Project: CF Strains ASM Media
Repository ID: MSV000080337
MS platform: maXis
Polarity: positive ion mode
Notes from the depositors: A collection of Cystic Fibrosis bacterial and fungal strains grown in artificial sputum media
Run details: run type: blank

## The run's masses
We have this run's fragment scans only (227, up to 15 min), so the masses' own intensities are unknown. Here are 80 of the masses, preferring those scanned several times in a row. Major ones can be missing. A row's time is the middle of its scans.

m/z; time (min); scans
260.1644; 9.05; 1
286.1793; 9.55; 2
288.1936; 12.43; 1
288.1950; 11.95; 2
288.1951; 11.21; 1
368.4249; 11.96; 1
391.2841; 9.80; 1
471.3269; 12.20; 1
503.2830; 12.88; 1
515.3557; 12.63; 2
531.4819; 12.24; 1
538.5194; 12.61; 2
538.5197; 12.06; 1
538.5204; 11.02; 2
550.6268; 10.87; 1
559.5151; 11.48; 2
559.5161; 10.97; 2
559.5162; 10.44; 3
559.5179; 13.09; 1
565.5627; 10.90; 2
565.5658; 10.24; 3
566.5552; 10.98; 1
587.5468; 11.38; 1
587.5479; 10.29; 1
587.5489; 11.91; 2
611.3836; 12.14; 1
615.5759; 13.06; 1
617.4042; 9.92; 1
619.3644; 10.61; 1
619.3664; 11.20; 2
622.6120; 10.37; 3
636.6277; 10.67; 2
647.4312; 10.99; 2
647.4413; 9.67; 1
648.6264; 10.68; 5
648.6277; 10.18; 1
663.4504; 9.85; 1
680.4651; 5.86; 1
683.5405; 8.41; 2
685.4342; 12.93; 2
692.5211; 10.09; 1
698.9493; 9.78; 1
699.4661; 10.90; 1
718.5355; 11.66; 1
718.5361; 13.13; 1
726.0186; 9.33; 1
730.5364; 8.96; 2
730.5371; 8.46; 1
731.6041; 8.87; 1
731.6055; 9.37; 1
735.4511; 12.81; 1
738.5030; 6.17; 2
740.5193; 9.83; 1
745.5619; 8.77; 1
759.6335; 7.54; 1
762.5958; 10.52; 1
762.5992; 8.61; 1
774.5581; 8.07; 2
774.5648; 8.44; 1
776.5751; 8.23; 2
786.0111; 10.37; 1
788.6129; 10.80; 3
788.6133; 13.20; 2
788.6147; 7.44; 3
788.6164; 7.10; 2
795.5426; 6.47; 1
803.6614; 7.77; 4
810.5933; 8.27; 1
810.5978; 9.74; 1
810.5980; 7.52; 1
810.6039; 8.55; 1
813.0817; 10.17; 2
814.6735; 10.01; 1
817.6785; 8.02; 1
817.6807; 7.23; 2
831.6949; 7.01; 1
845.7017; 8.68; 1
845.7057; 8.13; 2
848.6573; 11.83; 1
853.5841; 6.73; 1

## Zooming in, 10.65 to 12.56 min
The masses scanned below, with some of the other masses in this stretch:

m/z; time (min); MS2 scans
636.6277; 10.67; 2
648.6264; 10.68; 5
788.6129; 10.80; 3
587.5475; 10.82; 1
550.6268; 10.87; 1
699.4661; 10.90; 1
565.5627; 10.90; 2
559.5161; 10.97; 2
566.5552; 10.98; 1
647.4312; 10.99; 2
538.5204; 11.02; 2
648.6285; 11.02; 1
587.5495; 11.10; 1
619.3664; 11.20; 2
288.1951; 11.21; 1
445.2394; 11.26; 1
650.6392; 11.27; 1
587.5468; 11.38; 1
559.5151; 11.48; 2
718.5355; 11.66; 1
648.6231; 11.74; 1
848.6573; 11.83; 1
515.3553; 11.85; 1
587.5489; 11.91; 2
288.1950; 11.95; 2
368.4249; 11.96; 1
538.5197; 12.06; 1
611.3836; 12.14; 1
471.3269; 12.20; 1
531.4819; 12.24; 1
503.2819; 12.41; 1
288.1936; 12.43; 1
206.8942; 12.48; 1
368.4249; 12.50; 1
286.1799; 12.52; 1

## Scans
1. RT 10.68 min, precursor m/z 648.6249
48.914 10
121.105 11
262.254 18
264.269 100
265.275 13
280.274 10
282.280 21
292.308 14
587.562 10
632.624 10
Ion formula probably C42H82NO3+. Estimated probability 0.74.
Peaks: 262.254: C18H32N+ | 264.269: C18H34N+ | 282.280: C18H36NO+

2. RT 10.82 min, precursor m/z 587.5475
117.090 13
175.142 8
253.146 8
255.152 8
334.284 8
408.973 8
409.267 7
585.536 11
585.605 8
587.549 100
Ion formula probably C36H72N2NaO2+. Another ion of the same compound would help confirm this.

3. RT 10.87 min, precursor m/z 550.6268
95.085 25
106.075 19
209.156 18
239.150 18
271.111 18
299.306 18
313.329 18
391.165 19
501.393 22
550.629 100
Ion formula probably C38H80N+. A better scan would help confirm this. Much of the strong signal is not assigned to this ion.

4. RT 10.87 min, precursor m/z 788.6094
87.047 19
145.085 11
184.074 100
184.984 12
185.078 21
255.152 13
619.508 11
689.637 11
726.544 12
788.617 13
A weak lead: PC 36:1, C44H86NO8P, [M+H]+. A better scan would help confirm this. Estimated probability 0.62.
Peaks: 145.085: C7H13O3+ | 184.984: C3H6O7P+ | 619.508: C35H72O6P+ loss of C9H15NO2 | 726.544: C41H77NO7P+ | 788.617: C44H87NO8P+ precursor

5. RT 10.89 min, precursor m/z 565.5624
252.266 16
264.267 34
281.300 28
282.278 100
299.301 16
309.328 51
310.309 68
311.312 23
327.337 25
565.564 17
Tentatively N-[2-(hexadecanoylamino)ethyl]octadecanamide, CCCCCCCCCCCCCCCCCC(=O)NCCNC(=O)CCCCCCCCCCCCCCC or a related isomer (C36H72N2O2, [M+H]+). A better scan would help confirm this. Estimated probability 0.65.
Peaks: 264.267: C18H34N+ | 282.278: C18H36NO+ | 309.328: C20H41N2+ | 310.309: C20H40NO+ | 327.337: C20H43N2O+ | 565.564: C36H73N2O2+ precursor

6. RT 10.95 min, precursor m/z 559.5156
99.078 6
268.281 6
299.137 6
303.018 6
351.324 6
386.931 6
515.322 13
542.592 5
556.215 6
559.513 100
Ion formula probably C34H68N2NaO2+. Another ion of the same compound would help confirm this.

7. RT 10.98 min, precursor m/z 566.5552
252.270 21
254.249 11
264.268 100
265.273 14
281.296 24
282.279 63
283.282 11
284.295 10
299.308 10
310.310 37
A weak lead: Cer 36:1;O2, C36H71NO3, [M+H]+. A better scan would help confirm this. Estimated probability 0.67.
Peaks: 252.270: C17H34N+ | 254.249: C16H32NO+ | 264.268: C18H34N+ | 282.279: C18H36NO+ | 284.295: C18H38NO+ | 310.310: C20H40NO+

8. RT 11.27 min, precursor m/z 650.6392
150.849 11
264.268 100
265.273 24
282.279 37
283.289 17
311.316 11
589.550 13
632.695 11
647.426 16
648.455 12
Ion formula probably C42H84NO3+. A better scan would help confirm this. Estimated probability 0.76.
Peaks: 264.268: C18H34N+ | 282.279: C18H36NO+

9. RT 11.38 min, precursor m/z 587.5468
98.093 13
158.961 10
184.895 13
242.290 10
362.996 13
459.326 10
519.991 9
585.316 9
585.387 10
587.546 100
Ion formula probably C36H72N2NaO2+. Another ion of the same compound would help confirm this.

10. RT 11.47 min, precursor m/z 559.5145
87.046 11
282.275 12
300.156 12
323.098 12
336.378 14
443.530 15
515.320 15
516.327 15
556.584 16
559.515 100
Ion formula probably C34H68N2NaO2+. Another ion of the same compound would help confirm this.

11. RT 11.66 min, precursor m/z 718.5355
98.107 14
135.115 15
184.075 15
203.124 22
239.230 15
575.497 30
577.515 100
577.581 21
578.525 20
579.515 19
Ion formula probably C39H77NO8P+. Estimated probability 0.81.
Peaks: 577.515: C37H69O4+ loss of C2H8NO4P | 578.525: C33H73NO4P+ loss of C6H4O4

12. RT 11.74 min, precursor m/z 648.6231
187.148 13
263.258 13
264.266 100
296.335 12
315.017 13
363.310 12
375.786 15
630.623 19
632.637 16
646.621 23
Ion formula probably C42H82NO3+. A better scan would help confirm this.

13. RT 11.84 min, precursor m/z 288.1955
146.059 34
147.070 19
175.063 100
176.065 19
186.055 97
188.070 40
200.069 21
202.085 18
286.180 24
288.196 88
Ion formula C18H26NO2+; adduct and structure open.

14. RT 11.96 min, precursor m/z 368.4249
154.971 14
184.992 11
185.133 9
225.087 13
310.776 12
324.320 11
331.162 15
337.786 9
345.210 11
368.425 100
Ion formula probably C25H54N+. A better scan would help confirm this.

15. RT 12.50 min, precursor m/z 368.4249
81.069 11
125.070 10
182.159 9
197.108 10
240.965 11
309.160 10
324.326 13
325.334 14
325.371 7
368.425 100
Ion formula probably C25H54N+.

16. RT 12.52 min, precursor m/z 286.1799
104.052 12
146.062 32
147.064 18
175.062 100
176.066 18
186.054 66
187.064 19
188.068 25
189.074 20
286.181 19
C18H24NO2+; most likely C18H23NO2 as [M+H]+. No structure assigned. Estimated probability 0.82.
Peaks: 186.054: C11H8NO2+ loss of C7H16 | 286.181: C18H24NO2+ precursor

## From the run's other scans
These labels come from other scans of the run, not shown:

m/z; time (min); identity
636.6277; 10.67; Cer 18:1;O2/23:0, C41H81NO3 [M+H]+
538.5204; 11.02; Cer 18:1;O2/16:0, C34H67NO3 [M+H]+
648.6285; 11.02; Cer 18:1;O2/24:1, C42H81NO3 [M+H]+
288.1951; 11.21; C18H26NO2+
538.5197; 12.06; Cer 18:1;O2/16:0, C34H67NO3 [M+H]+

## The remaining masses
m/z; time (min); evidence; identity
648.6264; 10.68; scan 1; tentatively C42H82NO3+
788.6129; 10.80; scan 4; tentatively PC 36:1, C44H86NO8P [M+H]+
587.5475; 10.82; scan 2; tentatively C36H72N2NaO2+
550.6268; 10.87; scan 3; tentatively C38H80N+ (the spectrum may be mixed)
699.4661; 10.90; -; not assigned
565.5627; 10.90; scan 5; tentatively N-[2-(hexadecanoylamino)ethyl]octadecanamide or an isomer, C36H72N2O2 [M+H]+, usually a lab contaminant
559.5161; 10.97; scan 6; tentatively C34H68N2NaO2+
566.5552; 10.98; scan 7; tentatively Cer 36:1;O2, C36H71NO3 [M+H]+
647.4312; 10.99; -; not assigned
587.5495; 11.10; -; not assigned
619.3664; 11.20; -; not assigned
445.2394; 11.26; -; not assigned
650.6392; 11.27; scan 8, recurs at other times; tentatively C42H84NO3+ (perhaps background, or a peak's tail)
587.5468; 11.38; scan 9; tentatively C36H72N2NaO2+
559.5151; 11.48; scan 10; tentatively C34H68N2NaO2+
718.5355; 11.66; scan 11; tentatively C39H77NO8P+
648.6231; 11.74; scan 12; tentatively C42H82NO3+
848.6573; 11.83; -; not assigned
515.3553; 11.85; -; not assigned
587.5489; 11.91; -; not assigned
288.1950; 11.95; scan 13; probably C18H26NO2+
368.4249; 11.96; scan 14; tentatively C25H54N+
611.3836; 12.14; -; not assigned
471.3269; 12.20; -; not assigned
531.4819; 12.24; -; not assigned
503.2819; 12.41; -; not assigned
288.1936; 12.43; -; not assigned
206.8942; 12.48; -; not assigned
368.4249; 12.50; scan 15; tentatively C25H54N+
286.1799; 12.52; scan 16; probably C18H23NO2 [M+H]+